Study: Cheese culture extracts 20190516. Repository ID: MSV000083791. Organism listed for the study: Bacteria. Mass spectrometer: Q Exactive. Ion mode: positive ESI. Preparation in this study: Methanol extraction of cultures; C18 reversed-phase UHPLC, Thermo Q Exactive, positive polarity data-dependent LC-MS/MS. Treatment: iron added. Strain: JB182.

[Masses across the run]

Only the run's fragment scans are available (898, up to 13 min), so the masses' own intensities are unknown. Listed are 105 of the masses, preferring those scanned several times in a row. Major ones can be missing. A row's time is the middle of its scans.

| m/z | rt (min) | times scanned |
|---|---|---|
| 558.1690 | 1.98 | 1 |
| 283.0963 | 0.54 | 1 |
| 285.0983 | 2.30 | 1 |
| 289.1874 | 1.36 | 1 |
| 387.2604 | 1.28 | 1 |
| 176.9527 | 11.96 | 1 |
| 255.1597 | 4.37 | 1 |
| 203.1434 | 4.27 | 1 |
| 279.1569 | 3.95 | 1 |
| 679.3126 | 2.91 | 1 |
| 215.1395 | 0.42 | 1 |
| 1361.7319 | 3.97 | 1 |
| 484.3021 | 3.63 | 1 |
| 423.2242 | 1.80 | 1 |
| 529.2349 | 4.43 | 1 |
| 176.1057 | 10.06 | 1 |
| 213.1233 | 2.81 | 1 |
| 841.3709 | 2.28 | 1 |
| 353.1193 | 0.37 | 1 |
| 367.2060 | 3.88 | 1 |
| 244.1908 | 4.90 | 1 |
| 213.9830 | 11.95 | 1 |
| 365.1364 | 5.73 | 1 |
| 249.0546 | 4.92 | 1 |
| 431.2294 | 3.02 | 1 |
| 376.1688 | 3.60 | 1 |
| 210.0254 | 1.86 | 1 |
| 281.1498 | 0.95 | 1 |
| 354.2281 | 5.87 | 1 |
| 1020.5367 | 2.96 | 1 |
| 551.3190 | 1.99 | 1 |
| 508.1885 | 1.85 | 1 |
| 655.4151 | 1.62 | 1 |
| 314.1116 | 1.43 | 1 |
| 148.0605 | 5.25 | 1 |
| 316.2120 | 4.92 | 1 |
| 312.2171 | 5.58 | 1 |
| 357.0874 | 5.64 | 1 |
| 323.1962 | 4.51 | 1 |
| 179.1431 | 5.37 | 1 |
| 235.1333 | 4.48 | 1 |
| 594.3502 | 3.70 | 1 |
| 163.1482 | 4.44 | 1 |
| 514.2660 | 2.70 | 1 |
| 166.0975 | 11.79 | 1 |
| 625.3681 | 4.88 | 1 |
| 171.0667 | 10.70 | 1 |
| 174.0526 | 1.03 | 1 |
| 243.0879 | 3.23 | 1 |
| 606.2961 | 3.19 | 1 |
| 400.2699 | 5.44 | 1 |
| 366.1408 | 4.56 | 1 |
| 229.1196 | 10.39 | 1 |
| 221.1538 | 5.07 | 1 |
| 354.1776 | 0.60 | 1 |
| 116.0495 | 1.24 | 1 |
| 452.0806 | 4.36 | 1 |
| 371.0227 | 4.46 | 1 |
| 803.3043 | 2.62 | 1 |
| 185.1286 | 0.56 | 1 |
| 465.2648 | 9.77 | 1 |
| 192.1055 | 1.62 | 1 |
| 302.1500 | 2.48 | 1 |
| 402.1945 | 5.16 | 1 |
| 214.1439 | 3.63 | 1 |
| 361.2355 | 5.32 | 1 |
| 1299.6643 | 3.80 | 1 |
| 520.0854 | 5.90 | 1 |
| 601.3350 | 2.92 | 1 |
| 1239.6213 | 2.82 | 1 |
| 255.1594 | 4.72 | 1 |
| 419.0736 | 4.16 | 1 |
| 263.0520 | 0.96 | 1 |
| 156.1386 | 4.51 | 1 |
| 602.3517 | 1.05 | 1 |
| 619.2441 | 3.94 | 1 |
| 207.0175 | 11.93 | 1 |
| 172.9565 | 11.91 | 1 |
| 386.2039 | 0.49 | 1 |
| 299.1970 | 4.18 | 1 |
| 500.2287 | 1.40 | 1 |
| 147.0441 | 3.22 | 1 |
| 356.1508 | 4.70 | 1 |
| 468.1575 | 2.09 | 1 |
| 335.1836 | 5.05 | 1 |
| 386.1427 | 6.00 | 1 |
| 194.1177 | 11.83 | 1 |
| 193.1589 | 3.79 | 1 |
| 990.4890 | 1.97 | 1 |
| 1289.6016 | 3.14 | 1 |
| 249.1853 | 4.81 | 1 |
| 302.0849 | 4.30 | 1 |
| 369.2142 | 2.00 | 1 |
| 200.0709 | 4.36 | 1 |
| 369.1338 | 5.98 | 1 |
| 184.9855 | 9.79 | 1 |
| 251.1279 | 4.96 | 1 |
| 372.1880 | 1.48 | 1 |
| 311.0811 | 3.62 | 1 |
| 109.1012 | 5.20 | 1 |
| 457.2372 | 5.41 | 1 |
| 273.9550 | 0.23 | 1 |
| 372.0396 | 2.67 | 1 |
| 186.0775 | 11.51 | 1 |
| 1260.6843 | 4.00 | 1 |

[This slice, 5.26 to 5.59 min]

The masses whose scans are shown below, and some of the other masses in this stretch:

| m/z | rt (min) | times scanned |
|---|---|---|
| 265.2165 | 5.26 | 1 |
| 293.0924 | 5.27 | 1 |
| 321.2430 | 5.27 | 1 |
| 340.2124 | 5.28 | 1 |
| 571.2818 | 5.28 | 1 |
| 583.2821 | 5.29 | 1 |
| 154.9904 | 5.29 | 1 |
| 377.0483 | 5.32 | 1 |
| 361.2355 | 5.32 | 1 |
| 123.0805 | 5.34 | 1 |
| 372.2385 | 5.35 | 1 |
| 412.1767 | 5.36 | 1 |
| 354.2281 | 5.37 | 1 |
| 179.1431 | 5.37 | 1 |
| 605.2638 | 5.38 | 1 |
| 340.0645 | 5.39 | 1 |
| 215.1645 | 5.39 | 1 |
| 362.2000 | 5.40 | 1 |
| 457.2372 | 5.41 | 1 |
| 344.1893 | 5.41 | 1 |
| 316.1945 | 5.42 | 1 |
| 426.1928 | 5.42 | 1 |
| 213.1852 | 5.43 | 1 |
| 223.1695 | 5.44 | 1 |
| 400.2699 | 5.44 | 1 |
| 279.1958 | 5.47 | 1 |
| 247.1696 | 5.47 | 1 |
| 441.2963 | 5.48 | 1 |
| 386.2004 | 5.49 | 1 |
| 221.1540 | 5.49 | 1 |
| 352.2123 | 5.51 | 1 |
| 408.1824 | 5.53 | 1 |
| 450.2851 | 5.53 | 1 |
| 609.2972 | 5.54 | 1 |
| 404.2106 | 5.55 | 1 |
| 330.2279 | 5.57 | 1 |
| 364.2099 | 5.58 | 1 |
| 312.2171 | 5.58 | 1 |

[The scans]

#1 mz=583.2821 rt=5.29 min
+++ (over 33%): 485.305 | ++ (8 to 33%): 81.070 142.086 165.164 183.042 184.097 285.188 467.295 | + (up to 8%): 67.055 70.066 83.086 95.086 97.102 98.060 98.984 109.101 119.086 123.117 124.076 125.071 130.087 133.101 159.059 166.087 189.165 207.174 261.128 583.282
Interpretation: Precursor loses H3PO4 to 485.305. Small ions: 165.164 C12H21+, 142.086 C7H12NO2+, 109.101 C8H13+, 95.086 C7H11+, 81.070 C6H9+, 67.055 C5H7+.

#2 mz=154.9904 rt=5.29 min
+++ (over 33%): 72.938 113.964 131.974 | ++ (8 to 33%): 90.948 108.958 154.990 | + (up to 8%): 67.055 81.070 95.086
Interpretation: Likely inorganic or metal-containing ion.

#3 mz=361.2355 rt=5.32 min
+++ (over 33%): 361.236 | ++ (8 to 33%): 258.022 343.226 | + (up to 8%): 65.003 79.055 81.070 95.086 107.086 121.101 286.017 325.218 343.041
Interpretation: Ion formula probably C20H34NaO4+.

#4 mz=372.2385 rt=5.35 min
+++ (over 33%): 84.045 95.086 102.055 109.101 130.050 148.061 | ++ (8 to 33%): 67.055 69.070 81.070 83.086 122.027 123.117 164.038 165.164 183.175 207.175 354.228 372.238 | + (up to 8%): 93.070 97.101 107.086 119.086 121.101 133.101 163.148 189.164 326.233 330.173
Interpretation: Likely formula C19H33NO6 ([M+H]+, ion C19H34NO6+). Likely class: Carboxylic acids and derivatives.
Fragment ions:
- 372.238 = precursor
- 354.228 = C19H32NO5+ (loss of H2O)
- 326.233 = C18H32NO4+ (loss of CH2O2)
- 207.175 = C14H23O+
- 189.164 = C14H21+
- 183.175 = C12H23O+
- 165.164 = C12H21+
- 163.148 = C12H19+
- 148.061 = C5H10NO4+
- 133.101 = C10H13+
- 130.050 = C5H8NO3+
- 123.117 = C9H15+
- 121.101 = C9H13+
- 119.086 = C9H11+
- 109.101 = C8H13+
- 107.086 = C8H11+
- 102.055 = C4H8NO2+
- 97.101 = C7H13+
- 95.086 = C7H11+
- 93.070 = C7H9+
- 84.045 = C4H6NO+
- 83.086 = C6H11+
- 81.070 = C6H9+
- 69.070 = C5H9+
- 67.055 = C5H7+

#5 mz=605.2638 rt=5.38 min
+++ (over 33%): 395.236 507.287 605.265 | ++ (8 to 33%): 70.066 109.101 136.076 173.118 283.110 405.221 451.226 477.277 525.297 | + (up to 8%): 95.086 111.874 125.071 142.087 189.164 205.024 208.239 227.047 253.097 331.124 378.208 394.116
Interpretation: Precursor loses HPO3 to 525.297, H3PO4 to 507.287. Small ions: 173.118 C9H17O3+, 142.087 C7H12NO2+, 136.076 C8H10NO+, 125.071 C6H9N2O+, 109.101 C8H13+, 95.086 C7H11+, 70.066 C4H8N+.

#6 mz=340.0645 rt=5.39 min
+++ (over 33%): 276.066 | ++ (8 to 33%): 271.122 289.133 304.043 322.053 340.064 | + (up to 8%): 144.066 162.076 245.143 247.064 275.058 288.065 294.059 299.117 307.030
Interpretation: Ion formula probably C18H14NO4S+.
Fragment ions:
- 340.064 = precursor
- 322.053 = C18H12NO3S+ (loss of H2O)
- 304.043 = C18H10NO2S+ (loss of 2 H2O)
- 294.059 = C17H12NO2S+ (loss of CH2O2)
- 276.066 = C17H10NO3+ (loss of CH4OS)

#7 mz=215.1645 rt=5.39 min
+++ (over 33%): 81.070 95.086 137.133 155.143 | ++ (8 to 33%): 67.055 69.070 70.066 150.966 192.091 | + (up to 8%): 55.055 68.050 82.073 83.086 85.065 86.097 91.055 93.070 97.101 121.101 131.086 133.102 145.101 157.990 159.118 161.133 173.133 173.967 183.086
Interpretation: Likely formula C12H22O3 ([M+H]+, ion C12H23O3+).
Fragment ions:
- 161.133 = C12H17+ (loss of 3 H2O)
- 155.143 = C10H19O+ (loss of C2H4O2)
- 145.101 = C11H13+
- 137.133 = C10H17+ (loss of C2H6O3)
- 133.102 = C10H13+
- 131.086 = C10H11+
- 121.101 = C9H13+
- 97.101 = C7H13+
- 95.086 = C7H11+
- 93.070 = C7H9+
- 91.055 = C7H7+
- 83.086 = C6H11+
- 81.070 = C6H9+
- 69.070 = C5H9+
- 67.055 = C5H7+

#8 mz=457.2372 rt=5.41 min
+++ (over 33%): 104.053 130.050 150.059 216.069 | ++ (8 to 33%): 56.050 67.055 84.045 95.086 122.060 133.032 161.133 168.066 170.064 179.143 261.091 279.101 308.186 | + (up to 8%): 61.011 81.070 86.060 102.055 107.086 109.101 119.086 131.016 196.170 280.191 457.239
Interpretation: Likely formula C22H36N2O6S ([M+H]+, ion C22H37N2O6S+). Likely class: Carboxylic acids and derivatives.
Structure candidates for C22H36N2O6S [M+H]+, most likely first:
- CCCCCCCC=CC=CC(=O)NC(CCC(=O)NC(CCSC)C(=O)O)C(=O)O (in silico): 18%
- something else: 82%
Fragment ions:
- 457.239 = precursor
- 308.186 = C17H26NO4+
- 279.101 = C10H19N2O5S+
- 261.091 = C10H17N2O4S+
- 216.069 = C9H14NO3S+
- 196.170 = C12H22NO+
- 179.143 = C12H19O+
- 170.064 = C8H12NOS+
- 168.066 = C8H10NO3+
- 161.133 = C12H17+
- 150.059 = C5H12NO2S+
- 133.032 = C5H9O2S+
- 131.016 = C5H7O2S+
- 130.050 = C5H8NO3+
- 122.060 = C7H8NO+
- 119.086 = C9H11+
- 109.101 = C8H13+
- 104.053 = C4H10NS+
- 95.086 = C7H11+
- 86.060 = C4H8NO+
- 84.045 = C4H6NO+
- 81.070 = C6H9+
- 67.055 = C5H7+
- 56.050 = C3H6N+

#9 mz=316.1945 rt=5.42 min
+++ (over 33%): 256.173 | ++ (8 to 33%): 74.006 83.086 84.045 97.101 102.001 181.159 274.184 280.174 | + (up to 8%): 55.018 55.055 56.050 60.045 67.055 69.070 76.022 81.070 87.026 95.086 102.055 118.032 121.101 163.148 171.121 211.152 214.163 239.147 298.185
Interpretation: Ion formula C16H30NO3S+; adduct and structure open.
Fragment ions:
- 280.174 = C16H26NOS+ (loss of 2 H2O)
- 274.184 = C14H28NO2S+ (loss of C2H2O)
- 256.173 = C14H26NOS+ (loss of C2H4O2)
- 239.147 = C14H23OS+ (loss of C2H7NO2)
- 214.163 = C12H24NS+
- 181.159 = C12H21O+
- 171.121 = C10H19S+
- 102.055 = C4H8NO2+
- 102.001 = C3H4NOS+
- 97.101 = C7H13+
- 84.045 = C4H6NO+
- 83.086 = C6H11+
- 81.070 = C6H9+
- 76.022 = C2H6NS+
- 74.006 = C2H4NS+
- 69.070 = C5H9+
- 60.045 = C2H6NO+
- 56.050 = C3H6N+

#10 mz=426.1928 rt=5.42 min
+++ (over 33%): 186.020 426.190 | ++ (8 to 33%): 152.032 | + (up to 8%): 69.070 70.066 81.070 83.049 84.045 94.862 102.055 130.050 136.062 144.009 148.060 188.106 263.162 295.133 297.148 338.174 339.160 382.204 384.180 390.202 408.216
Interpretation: Precursor loses CO2 to 382.204. Small ions: 130.050 C5H8NO3+, 70.066 C4H8N+.

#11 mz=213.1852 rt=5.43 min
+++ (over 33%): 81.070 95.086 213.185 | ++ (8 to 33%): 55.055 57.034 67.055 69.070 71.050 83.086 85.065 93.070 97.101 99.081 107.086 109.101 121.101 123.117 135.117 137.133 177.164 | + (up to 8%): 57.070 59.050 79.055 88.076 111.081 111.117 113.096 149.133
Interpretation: Likely formula C13H24O2 ([M+H]+, ion C13H25O2+).
Fragment ions:
- 213.185 = precursor
- 177.164 = C13H21+ (loss of 2 H2O)
- 149.133 = C11H17+
- 137.133 = C10H17+ (loss of C3H8O2)
- 135.117 = C10H15+
- 123.117 = C9H15+ (loss of C4H10O2)
- 113.096 = C7H13O+
- 109.101 = C8H13+
- 107.086 = C8H11+
- 99.081 = C6H11O+
- 97.101 = C7H13+
- 95.086 = C7H11+
- 93.070 = C7H9+
- 85.065 = C5H9O+
- 83.086 = C6H11+
- 81.070 = C6H9+
- 79.055 = C6H7+
- 71.050 = C4H7O+
- 69.070 = C5H9+
- 67.055 = C5H7+
- 59.050 = C3H7O+
- 57.070 = C4H9+
- 57.034 = C3H5O+
- 55.055 = C4H7+

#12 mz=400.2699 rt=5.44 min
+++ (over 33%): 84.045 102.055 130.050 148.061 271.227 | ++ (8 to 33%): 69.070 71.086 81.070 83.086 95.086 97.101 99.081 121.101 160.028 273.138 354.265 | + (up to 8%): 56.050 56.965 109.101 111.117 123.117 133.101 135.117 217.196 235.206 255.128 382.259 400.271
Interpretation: Likely formula C21H37NO6 ([M+H]+, ion C21H38NO6+). Likely class: Carboxylic acids and derivatives.
Structure candidates for C21H37NO6 [M+H]+, most likely first:
- 2-(2-oxohexadecanoylamino)pentanedioic acid, CCCCCCCCCCCCCCC(=O)C(=O)NC(CCC(=O)O)C(=O)O: 16%
- CCCCCC(=O)CCCCCCCCCC(=O)NC(CCC(=O)O)C(=O)O (in silico): 10%
- something else: 74%
Fragment ions:
- 400.271 = precursor
- 382.259 = C21H36NO5+ (loss of H2O)
- 354.265 = C20H36NO4+ (loss of CH2O2)
- 271.227 = C16H31O3+
- 235.206 = C16H27O+
- 217.196 = C16H25+
- 148.061 = C5H10NO4+
- 135.117 = C10H15+
- 133.101 = C10H13+
- 130.050 = C5H8NO3+
- 123.117 = C9H15+
- 121.101 = C9H13+
- 111.117 = C8H15+
- 109.101 = C8H13+
- 102.055 = C4H8NO2+
- 99.081 = C6H11O+
- 97.101 = C7H13+
- 95.086 = C7H11+
- 84.045 = C4H6NO+
- 83.086 = C6H11+
- 81.070 = C6H9+
- 71.086 = C5H11+
- 69.070 = C5H9+
- 56.050 = C3H6N+

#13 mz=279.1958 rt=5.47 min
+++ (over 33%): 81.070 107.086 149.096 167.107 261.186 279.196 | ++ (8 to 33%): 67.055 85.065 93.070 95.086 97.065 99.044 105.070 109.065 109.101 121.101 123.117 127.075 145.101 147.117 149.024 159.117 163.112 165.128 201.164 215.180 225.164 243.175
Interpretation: Ion formula C17H27O3+; adduct and structure open.
Fragment ions:
- 279.196 = precursor
- 261.186 = C17H25O2+ (loss of H2O)
- 243.175 = C17H23O+ (loss of 2 H2O)
- 225.164 = C17H21+ (loss of 3 H2O)
- 215.180 = C16H23+ (loss of CH2O2 + H2O)
- 201.164 = C15H21+ (loss of C2H6O3)
- 167.107 = C10H15O2+
- 165.128 = C11H17O+
- 163.112 = C11H15O+
- 159.117 = C12H15+
- 149.096 = C10H13O+
- 147.117 = C11H15+
- 145.101 = C11H13+
- 127.075 = C7H11O2+
- 123.117 = C9H15+
- 121.101 = C9H13+
- 109.101 = C8H13+
- 109.065 = C7H9O+
- 107.086 = C8H11+
- 105.070 = C8H9+
- 99.044 = C5H7O2+
- 97.065 = C6H9O+
- 95.086 = C7H11+
- 93.070 = C7H9+
- 85.065 = C5H9O+
- 81.070 = C6H9+
- 67.055 = C5H7+

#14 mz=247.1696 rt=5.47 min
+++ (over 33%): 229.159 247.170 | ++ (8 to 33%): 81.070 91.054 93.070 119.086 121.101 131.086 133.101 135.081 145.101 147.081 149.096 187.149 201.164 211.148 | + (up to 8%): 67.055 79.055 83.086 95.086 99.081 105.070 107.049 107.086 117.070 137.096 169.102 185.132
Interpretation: Ion formula C16H23O2+; adduct and structure open.
Fragment ions:
- 247.170 = precursor
- 229.159 = C16H21O+ (loss of H2O)
- 211.148 = C16H19+ (loss of 2 H2O)
- 201.164 = C15H21+ (loss of CH2O2)
- 187.149 = C14H19+ (loss of C2H4O2)
- 185.132 = C14H17+ (loss of C2H6O2)
- 169.102 = C13H13+
- 149.096 = C10H13O+ (loss of C6H10O)
- 147.081 = C10H11O+
- 145.101 = C11H13+
- 137.096 = C9H13O+
- 135.081 = C9H11O+
- 133.101 = C10H13+
- 131.086 = C10H11+
- 121.101 = C9H13+
- 119.086 = C9H11+
- 117.070 = C9H9+
- 107.086 = C8H11+
- 107.049 = C7H7O+
- 105.070 = C8H9+
- 99.081 = C6H11O+
- 95.086 = C7H11+
- 93.070 = C7H9+
- 91.054 = C7H7+
- 83.086 = C6H11+
- 81.070 = C6H9+
- 79.055 = C6H7+
- 67.055 = C5H7+

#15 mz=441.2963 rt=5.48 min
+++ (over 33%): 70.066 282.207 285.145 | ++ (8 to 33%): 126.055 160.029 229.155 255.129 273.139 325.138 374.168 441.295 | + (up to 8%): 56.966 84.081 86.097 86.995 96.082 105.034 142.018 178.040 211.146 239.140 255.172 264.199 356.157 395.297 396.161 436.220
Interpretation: Ion formula C23H41N2O6+; adduct and structure open. This ion alone may not settle the call.
Fragment ions:
- 441.295 = precursor
- 285.145 = C13H21N2O5+
- 282.207 = C16H28NO3+
- 255.172 = C13H23N2O3+
- 239.140 = C12H19N2O3+
- 229.155 = C11H21N2O3+
- 126.055 = C6H8NO2+
- 96.082 = C6H10N+
- 86.097 = C5H12N+
- 84.081 = C5H10N+
- 70.066 = C4H8N+

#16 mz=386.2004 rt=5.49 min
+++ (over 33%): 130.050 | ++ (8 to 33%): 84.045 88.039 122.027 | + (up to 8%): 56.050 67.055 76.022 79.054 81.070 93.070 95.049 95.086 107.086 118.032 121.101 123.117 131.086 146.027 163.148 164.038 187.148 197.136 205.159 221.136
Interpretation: Likely formula C19H31NO5S ([M+H]+, ion C19H32NO5S+). Likely class: Carboxylic acids and derivatives.
Fragment ions:
- 205.159 = C14H21O+
- 164.038 = C5H10NO3S+
- 146.027 = C5H8NO2S+
- 130.050 = C5H8NO3+
- 123.117 = C9H15+
- 122.027 = C3H8NO2S+
- 121.101 = C9H13+
- 118.032 = C4H8NOS+
- 107.086 = C8H11+
- 93.070 = C7H9+
- 88.039 = C3H6NO2+
- 84.045 = C4H6NO+
- 81.070 = C6H9+
- 79.054 = C6H7+
- 67.055 = C5H7+

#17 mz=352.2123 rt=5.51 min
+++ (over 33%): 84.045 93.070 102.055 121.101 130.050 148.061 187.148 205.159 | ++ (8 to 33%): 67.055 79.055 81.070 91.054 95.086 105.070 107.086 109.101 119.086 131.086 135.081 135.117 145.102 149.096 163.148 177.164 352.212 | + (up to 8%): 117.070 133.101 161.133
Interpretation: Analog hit: FA 16:3 amide of glutamic acid | [M+H]+ | delta -28.0313 | -C2H4. That gives C19H29NO5 ([M+H]+). Reads as C2H4 fewer (chain two carbons shorter).
Fragment ions:
- 352.212 = precursor
- 205.159 = C14H21O+
- 187.148 = C14H19+
- 177.164 = C13H21+
- 163.148 = C12H19+
- 161.133 = C12H17+
- 149.096 = C10H13O+
- 148.061 = C5H10NO4+
- 145.102 = C11H13+
- 135.117 = C10H15+
- 135.081 = C9H11O+
- 133.101 = C10H13+
- 131.086 = C10H11+
- 130.050 = C5H8NO3+
- 121.101 = C9H13+
- 119.086 = C9H11+
- 117.070 = C9H9+
- 109.101 = C8H13+
- 107.086 = C8H11+
- 105.070 = C8H9+
- 102.055 = C4H8NO2+
- 95.086 = C7H11+
- 93.070 = C7H9+
- 91.054 = C7H7+
- 84.045 = C4H6NO+
- 81.070 = C6H9+
- 79.055 = C6H7+
- 67.055 = C5H7+

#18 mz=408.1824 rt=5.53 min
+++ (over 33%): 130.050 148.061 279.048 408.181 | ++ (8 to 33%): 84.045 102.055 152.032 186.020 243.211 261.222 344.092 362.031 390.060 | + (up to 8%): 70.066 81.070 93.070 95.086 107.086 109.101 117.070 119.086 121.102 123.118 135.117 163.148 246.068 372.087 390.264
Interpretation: Appears at about the same time as scan 16, and the two masses fit one molecule, C19H31NO5S, as [M+H]+ there and [M+Na]+ here. That would make the ion C19H31NNaO5S+.
Fragment ions:
- 408.181 = precursor
- 261.222 = C18H29O+
- 243.211 = C18H27+
- 163.148 = C12H19+
- 152.032 = C5H7NNaO3+
- 148.061 = C5H10NO4+
- 135.117 = C10H15+
- 130.050 = C5H8NO3+
- 123.118 = C9H15+
- 121.102 = C9H13+
- 119.086 = C9H11+
- 117.070 = C9H9+
- 109.101 = C8H13+
- 107.086 = C8H11+
- 102.055 = C4H8NO2+
- 95.086 = C7H11+
- 93.070 = C7H9+
- 84.045 = C4H6NO+
- 81.070 = C6H9+
- 70.066 = C4H8N+

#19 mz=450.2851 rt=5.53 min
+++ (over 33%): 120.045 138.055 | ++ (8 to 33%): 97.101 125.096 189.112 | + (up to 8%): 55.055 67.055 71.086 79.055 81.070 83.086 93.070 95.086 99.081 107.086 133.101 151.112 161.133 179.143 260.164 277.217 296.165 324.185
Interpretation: Likely formula C25H39NO6 ([M+H]+, ion C25H40NO6+).
Fragment ions:
- 277.217 = C18H29O2+
- 189.112 = C9H17O4+
- 138.055 = C7H8NO2+
- 125.096 = C8H13O+
- 120.045 = C7H6NO+
- 99.081 = C6H11O+
- 97.101 = C7H13+
- 81.070 = C6H9+
- 71.086 = C5H11+

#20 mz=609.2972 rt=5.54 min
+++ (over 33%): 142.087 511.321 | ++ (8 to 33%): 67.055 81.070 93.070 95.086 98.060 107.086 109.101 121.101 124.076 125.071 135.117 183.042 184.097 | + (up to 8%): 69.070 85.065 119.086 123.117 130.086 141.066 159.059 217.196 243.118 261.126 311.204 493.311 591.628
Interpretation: Precursor loses H3PO4 to 511.321. Small ions: 142.087 C7H12NO2+, 135.117 C10H15+, 130.086 C6H12NO2+, 125.071 C6H9N2O+, 124.076 C7H10NO+, 123.117 C9H15+, 121.101 C9H13+, 109.101 C8H13+, 107.086 C8H11+, 98.060 C5H8NO+, 95.086 C7H11+, 93.070 C7H9+, 81.070 C6H9+, 69.070 C5H9+, 67.055 C5H7+.

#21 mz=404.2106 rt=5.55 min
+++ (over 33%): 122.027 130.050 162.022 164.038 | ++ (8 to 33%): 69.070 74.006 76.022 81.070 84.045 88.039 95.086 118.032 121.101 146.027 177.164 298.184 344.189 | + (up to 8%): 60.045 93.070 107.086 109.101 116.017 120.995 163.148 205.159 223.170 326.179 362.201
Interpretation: Likely formula C19H33NO6S ([M+H]+, ion C19H34NO6S+). Likely class: Carboxylic acids and derivatives.
Fragment ions:
- 362.201 = C17H32NO5S+ (loss of C2H2O)
- 344.189 = C17H30NO4S+ (loss of C2H4O2)
- 326.179 = C17H28NO3S+ (loss of C2H6O3)
- 298.184 = C16H28NO2S+
- 223.170 = C14H23O2+
- 205.159 = C14H21O+
- 177.164 = C13H21+
- 164.038 = C5H10NO3S+
- 163.148 = C12H19+
- 162.022 = C5H8NO3S+
- 146.027 = C5H8NO2S+
- 130.050 = C5H8NO3+
- 122.027 = C3H8NO2S+
- 121.101 = C9H13+
- 120.995 = C3H5O3S+
- 118.032 = C4H8NOS+
- 116.017 = C4H6NOS+
- 109.101 = C8H13+
- 107.086 = C8H11+
- 95.086 = C7H11+
- 93.070 = C7H9+
- 88.039 = C3H6NO2+
- 84.045 = C4H6NO+
- 81.070 = C6H9+
- 76.022 = C2H6NS+
- 74.006 = C2H4NS+
- 69.070 = C5H9+
- 60.045 = C2H6NO+

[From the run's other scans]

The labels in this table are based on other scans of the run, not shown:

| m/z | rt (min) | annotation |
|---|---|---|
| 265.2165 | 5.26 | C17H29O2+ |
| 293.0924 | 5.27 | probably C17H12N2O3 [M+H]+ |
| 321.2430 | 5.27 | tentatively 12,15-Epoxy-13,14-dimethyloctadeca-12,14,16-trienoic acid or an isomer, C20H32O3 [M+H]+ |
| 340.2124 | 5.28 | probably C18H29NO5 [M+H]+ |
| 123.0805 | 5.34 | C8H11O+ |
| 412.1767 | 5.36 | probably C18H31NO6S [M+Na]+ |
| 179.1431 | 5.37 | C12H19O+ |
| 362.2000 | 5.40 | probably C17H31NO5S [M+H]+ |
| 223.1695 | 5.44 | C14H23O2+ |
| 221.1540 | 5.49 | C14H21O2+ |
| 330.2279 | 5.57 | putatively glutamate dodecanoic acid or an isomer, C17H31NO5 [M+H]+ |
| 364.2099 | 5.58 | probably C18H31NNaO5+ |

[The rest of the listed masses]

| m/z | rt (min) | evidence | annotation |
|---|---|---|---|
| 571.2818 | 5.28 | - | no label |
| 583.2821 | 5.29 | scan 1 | no label |
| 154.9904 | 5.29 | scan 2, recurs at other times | probably an inorganic or metal-containing ion (perhaps background, or a peak's tail) |
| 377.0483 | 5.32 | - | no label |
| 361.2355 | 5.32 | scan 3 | tentatively C20H34NaO4+ |
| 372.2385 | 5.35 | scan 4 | probably C19H33NO6 [M+H]+ |
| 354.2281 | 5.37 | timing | probably [M+H-H2O]+ of the molecule that gives 372.2385 (C19H33NO6) |
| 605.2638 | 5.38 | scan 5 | no label |
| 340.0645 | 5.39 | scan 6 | tentatively C18H14NO4S+ |
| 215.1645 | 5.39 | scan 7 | probably C12H22O3 [M+H]+ |
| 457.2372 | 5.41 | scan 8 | probably C22H36N2O6S [M+H]+ |
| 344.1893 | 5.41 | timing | probably [M+H-H2O]+ of the molecule that gives 362.2000 (C17H31NO5S) |
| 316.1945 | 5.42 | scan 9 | C16H30NO3S+ |
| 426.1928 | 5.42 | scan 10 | no label |
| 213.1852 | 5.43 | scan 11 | probably C13H24O2 [M+H]+ |
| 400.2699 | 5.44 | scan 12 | probably C21H37NO6 [M+H]+ |
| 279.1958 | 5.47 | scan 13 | C17H27O3+ |
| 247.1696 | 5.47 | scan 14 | C16H23O2+ |
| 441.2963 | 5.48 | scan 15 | probably C23H41N2O6+ |
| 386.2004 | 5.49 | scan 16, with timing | probably [M+H]+ of the molecule that gives 408.1824 (C19H31NO5S) |
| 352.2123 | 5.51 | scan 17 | probably C19H29NO5 [M+H]+ |
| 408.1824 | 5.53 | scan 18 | probably C19H31NO5S [M+Na]+ |
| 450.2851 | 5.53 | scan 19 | probably C25H39NO6 [M+H]+ |
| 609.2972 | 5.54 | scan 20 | no label |
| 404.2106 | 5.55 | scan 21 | probably C19H33NO6S [M+H]+ |
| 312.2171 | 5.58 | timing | probably [M+H-H2O]+ of the molecule that gives 330.2279 (putatively glutamate dodecanoic acid or an isomer) |

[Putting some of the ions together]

- At 5.35 min, 2 masses probably come from one molecule, C19H33NO6: 372.2385 [M+H]+ and 354.2281 [M+H-H2O]+.
- At 5.40 min, 2 masses probably come from one molecule, C17H31NO5S: 362.2000 [M+H]+ and 344.1893 [M+H-H2O]+.
- At 5.53 min, 2 masses probably come from one molecule, C19H31NO5S: 408.1824 [M+Na]+ and 386.2004 [M+H]+.
- At 5.57 min, 2 masses probably come from one molecule, putatively glutamate dodecanoic acid or an isomer (C17H31NO5): 330.2279 [M+H]+ and 312.2171 [M+H-H2O]+.